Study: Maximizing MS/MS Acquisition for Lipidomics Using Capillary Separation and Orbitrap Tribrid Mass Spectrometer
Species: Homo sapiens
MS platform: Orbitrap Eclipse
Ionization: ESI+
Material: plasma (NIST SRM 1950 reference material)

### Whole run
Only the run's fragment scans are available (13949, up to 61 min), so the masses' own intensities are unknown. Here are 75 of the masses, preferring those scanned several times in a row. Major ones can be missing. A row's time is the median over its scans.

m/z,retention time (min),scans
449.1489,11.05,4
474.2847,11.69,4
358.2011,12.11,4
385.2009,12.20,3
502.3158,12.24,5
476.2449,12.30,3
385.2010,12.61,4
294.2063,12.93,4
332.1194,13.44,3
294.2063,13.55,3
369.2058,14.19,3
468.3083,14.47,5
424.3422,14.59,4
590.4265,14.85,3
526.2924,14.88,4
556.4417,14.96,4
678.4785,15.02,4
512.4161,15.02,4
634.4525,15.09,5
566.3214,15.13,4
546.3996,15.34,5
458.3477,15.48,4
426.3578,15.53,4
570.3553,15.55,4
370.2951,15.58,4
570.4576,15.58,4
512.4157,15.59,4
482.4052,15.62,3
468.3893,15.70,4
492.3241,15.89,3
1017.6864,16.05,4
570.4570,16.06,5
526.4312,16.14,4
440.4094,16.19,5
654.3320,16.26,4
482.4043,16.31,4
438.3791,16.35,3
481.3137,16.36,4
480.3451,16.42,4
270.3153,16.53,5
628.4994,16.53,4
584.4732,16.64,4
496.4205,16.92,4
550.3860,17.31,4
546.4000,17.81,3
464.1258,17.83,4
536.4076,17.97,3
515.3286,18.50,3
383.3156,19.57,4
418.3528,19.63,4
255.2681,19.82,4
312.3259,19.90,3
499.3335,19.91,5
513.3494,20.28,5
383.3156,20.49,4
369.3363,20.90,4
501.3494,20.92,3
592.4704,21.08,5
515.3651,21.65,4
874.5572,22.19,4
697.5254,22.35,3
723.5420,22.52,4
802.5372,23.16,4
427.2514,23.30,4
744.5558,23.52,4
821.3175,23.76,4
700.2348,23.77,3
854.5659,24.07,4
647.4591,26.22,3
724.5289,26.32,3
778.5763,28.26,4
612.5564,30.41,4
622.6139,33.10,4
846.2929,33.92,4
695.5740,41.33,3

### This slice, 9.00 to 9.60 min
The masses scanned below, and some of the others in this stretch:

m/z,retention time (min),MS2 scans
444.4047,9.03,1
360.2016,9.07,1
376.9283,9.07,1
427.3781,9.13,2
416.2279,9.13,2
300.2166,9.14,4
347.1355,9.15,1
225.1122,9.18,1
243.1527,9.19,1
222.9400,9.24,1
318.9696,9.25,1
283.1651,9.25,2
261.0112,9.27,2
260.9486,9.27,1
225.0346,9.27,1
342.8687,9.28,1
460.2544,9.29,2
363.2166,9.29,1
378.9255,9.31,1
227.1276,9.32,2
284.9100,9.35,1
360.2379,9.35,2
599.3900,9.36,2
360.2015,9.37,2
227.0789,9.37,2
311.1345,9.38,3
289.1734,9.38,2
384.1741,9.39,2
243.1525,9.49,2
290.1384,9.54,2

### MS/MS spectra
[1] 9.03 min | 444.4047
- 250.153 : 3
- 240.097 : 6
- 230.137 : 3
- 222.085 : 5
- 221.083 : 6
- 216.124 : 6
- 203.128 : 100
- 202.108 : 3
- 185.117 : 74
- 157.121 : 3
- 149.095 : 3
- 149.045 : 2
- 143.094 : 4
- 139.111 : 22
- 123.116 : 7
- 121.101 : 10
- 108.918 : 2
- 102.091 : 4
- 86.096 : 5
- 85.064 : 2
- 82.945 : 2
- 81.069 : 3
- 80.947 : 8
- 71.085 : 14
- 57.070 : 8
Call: C26H54NO4+; most likely C26H50O4 as [M+NH4]+. No structure assigned. Likely class: Fatty Acyls.
Structure candidates for C26H50O4 [M+NH4]+, most likely first:
  bis (2ethylhexyl) sebacate, CCCCC(CC)COC(=O)CCCCCCCCC(=O)OCC(CC)CCCC (0.22)
  Dioctyl sebacate, CCCCCCCCOC(=O)CCCCCCCCC(=O)OCCCCCCCC (0.08)
  none of these (0.70)
Annotated peaks:
  m/z 203.128 C10H19O4+
  m/z 185.117 C10H17O3+
  m/z 139.111 C9H15O+
  m/z 123.116 C9H15+
  m/z 121.101 C9H13+
  m/z 71.085 C5H11+
  m/z 57.070 C4H9+

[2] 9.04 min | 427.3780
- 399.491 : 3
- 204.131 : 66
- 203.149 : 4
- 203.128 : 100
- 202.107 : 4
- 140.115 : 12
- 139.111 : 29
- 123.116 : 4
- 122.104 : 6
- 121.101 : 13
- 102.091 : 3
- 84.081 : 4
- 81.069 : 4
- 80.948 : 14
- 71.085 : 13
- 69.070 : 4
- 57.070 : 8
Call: C26H51O4+; most likely C26H50O4 as [M+H]+. No structure assigned. Likely class: Fatty Acyls.
Annotated peaks:
  m/z 203.128 C10H19O4+
  m/z 139.111 C9H15O+
  m/z 121.101 C9H13+
  m/z 81.069 C6H9+
  m/z 71.085 C5H11+
  m/z 69.070 C5H9+
  m/z 57.070 C4H9+

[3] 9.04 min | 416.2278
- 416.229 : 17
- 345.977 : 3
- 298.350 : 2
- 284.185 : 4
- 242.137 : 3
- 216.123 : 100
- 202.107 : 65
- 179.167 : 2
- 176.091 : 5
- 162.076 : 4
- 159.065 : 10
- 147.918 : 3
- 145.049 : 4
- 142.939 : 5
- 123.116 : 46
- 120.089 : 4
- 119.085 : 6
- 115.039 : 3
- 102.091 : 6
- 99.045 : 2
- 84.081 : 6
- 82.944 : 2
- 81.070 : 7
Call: C20H34NO8+; most likely C20H33NO8 as [M+H]+. No structure assigned.
Structure candidates for C20H33NO8 [M+H]+, most likely first:
  COC(=O)CCC(=O)OC1CC(C)(C)N(CCOC(=O)CCC(=O)O)C(C)(C)C1 (in silico) (0.21)
  none of these (0.79)
Annotated peaks:
  m/z 416.229 C20H34NO8+ precursor
  m/z 216.123 C10H18NO4+
  m/z 202.107 C9H16NO4+
  m/z 176.091 C7H14NO4+
  m/z 159.065 C7H11O4+
  m/z 123.116 C9H15+
  m/z 119.085 C9H11+
  m/z 102.091 C5H12NO+
  m/z 84.081 C5H10N+
  m/z 81.070 C6H9+

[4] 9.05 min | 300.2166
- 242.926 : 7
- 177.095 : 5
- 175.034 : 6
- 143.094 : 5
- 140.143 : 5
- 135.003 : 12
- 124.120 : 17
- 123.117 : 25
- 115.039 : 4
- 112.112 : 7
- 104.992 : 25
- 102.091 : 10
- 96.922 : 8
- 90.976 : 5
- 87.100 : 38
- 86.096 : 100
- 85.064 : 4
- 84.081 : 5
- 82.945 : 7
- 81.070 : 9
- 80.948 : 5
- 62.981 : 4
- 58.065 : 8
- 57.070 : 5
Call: Composition C16H30NO4+; not identified further.
Annotated peaks:
  m/z 140.143 C9H18N+
  m/z 123.117 C9H15+
  m/z 115.039 C5H7O3+
  m/z 112.112 C7H14N+
  m/z 102.091 C5H12NO+
  m/z 86.096 C5H12N+
  m/z 84.081 C5H10N+
  m/z 81.070 C6H9+
  m/z 58.065 C3H8N+
  m/z 57.070 C4H9+

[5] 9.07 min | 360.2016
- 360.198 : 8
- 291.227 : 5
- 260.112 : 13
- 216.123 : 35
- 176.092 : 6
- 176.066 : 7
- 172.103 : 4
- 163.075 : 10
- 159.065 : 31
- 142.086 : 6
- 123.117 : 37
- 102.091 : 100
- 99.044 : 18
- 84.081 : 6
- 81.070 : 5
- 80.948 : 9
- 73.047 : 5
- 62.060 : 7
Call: Composition C17H30NO7+; not identified further.
Annotated peaks:
  m/z 360.198 C17H30NO7+ precursor
  m/z 260.112 C11H18NO6+
  m/z 216.123 C10H18NO4+
  m/z 176.092 C7H14NO4+
  m/z 163.075 C10H11O2+
  m/z 159.065 C7H11O4+
  m/z 142.086 C7H12NO2+
  m/z 123.117 C9H15+
  m/z 102.091 C5H12NO+
  m/z 99.044 C5H7O2+
  m/z 84.081 C5H10N+
  m/z 81.070 C6H9+
  m/z 62.060 C2H8NO+

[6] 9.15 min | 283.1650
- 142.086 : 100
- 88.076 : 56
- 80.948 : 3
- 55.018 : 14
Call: Tentative composition C14H23N2O4+.
Annotated peaks:
  m/z 142.086 C7H12NO2+
  m/z 88.076 C4H10NO+
  m/z 55.018 C3H3O+

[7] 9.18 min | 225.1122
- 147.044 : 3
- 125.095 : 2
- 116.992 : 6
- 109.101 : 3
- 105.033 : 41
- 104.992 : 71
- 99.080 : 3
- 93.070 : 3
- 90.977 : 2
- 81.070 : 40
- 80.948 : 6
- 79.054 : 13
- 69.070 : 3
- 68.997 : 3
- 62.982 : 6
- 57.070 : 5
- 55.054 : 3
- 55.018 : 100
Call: C12H17O4+; most likely C12H16O4 as [M+H]+. No structure assigned.
Annotated peaks:
  m/z 105.033 C7H5O+
  m/z 81.070 C6H9+
  m/z 79.054 C6H7+
  m/z 57.070 C4H9+
  m/z 55.018 C3H3O+

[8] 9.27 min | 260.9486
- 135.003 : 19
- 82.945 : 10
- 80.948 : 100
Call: Likely inorganic or metal-containing ion.

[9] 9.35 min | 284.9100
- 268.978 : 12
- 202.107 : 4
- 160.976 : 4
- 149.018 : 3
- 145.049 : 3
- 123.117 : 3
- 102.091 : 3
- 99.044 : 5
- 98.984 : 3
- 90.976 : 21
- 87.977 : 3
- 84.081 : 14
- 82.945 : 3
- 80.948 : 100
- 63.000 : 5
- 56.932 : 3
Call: Likely inorganic or metal-containing ion.

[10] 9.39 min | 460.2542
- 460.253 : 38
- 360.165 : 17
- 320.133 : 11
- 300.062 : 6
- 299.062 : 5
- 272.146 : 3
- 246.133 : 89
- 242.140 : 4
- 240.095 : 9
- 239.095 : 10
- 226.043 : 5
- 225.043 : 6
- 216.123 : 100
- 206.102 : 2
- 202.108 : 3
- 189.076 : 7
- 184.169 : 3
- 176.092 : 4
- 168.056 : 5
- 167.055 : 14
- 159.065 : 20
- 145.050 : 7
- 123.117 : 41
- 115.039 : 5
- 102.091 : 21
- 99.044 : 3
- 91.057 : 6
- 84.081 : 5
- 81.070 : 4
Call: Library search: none. Formula: undetermined. Low-mass fragments fit 159.065 C7H11O4+, 145.050 C6H9O4+, 123.117 C9H15+, 102.091 C5H12NO+.

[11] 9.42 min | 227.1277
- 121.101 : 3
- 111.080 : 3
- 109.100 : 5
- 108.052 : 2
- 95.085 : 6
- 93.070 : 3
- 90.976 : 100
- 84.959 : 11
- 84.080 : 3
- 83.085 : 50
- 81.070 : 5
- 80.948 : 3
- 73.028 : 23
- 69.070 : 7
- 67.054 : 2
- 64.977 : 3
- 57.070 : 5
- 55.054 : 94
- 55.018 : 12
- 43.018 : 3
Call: C12H19O4+; most likely C12H18O4 as [M+H]+. No structure assigned.
Annotated peaks:
  m/z 109.100 C8H13+
  m/z 95.085 C7H11+
  m/z 83.085 C6H11+
  m/z 81.070 C6H9+
  m/z 73.028 C3H5O2+
  m/z 69.070 C5H9+
  m/z 57.070 C4H9+
  m/z 55.054 C4H7+
  m/z 55.018 C3H3O+

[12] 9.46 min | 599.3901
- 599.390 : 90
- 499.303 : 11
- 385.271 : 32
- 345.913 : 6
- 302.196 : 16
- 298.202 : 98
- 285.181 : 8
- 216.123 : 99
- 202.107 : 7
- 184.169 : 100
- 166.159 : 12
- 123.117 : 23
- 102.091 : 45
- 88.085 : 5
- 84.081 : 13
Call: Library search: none. Formula: undetermined. Low-mass fragments fit 123.117 C9H15+, 102.091 C5H12NO+, 84.081 C5H10N+.

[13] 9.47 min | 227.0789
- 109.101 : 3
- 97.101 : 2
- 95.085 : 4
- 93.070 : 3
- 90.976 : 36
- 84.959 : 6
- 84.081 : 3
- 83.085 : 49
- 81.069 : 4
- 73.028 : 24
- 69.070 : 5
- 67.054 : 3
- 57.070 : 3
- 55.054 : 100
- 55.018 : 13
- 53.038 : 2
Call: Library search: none. Formula: undetermined. Low-mass fragments fit 73.028 C3H5O2+, 69.070 C5H9+, 55.054 C4H7+, 55.018 C3H3O+.

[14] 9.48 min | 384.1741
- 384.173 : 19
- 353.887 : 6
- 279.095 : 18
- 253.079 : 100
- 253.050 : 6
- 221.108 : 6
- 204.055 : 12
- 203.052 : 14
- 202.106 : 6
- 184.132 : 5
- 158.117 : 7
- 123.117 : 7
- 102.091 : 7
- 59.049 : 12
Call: [M+H]+ of C21H25N3O2S, probably Quetiapine, OCCOCCN1CCN(C2=Nc3ccccc3Sc3ccccc32)CC1. Likely class: Benzothiazepines.
Structure candidates for C21H25N3O2S [M+H]+, most likely first:
  Quetiapine, OCCOCCN1CCN(C2=Nc3ccccc3Sc3ccccc32)CC1 (0.71)
  none of these (0.29)
Annotated peaks:
  m/z 384.173 C21H26N3O2S+ precursor
  m/z 279.095 C17H15N2S+
  m/z 253.079 C15H13N2S+
  m/z 203.052 C12H11OS+
  m/z 158.117 C8H16NO2+
  m/z 123.117 C9H15+
  m/z 102.091 C5H12NO+
  m/z 59.049 C3H7O+

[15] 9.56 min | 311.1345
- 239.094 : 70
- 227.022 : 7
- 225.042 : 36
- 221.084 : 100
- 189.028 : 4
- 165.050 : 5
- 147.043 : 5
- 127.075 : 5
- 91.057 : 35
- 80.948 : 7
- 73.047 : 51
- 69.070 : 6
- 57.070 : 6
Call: Likely siloxane background ion.

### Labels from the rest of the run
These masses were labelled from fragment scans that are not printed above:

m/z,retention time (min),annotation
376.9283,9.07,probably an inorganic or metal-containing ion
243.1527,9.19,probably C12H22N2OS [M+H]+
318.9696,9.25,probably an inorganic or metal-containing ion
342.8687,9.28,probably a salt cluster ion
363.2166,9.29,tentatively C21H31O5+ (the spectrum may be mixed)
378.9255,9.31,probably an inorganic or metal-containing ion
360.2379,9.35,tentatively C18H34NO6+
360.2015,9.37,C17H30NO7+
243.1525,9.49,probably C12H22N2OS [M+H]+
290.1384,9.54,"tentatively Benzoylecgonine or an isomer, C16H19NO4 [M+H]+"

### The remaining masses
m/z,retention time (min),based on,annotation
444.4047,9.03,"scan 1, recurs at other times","probably C26H50O4 [M+NH4]+ (perhaps background, or a peak's tail)"
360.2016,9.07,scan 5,C17H30NO7+
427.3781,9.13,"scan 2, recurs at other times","probably C26H50O4 [M+H]+ (perhaps background, or a peak's tail)"
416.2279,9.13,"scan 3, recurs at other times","probably C20H33NO8 [M+H]+ (perhaps background, or a peak's tail)"
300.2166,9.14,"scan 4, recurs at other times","C16H30NO4+ (perhaps background, or a peak's tail)"
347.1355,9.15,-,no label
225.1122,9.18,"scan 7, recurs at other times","probably C12H16O4 [M+H]+ (perhaps background, or a peak's tail)"
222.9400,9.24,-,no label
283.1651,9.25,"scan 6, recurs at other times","tentatively C14H23N2O4+ (perhaps background, or a peak's tail)"
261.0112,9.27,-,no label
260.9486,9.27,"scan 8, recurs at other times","probably an inorganic or metal-containing ion (perhaps background, or a peak's tail)"
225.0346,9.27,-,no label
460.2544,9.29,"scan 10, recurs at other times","no label (perhaps background, or a peak's tail)"
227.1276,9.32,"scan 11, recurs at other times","probably C12H18O4 [M+H]+ (perhaps background, or a peak's tail)"
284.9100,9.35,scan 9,probably an inorganic or metal-containing ion
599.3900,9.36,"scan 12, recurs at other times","no label (perhaps background, or a peak's tail)"
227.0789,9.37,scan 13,no label
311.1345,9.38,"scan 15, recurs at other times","probably a siloxane background ion (perhaps background, or a peak's tail)"
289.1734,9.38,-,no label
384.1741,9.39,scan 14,"likely Quetiapine, C21H25N3O2S [M+H]+"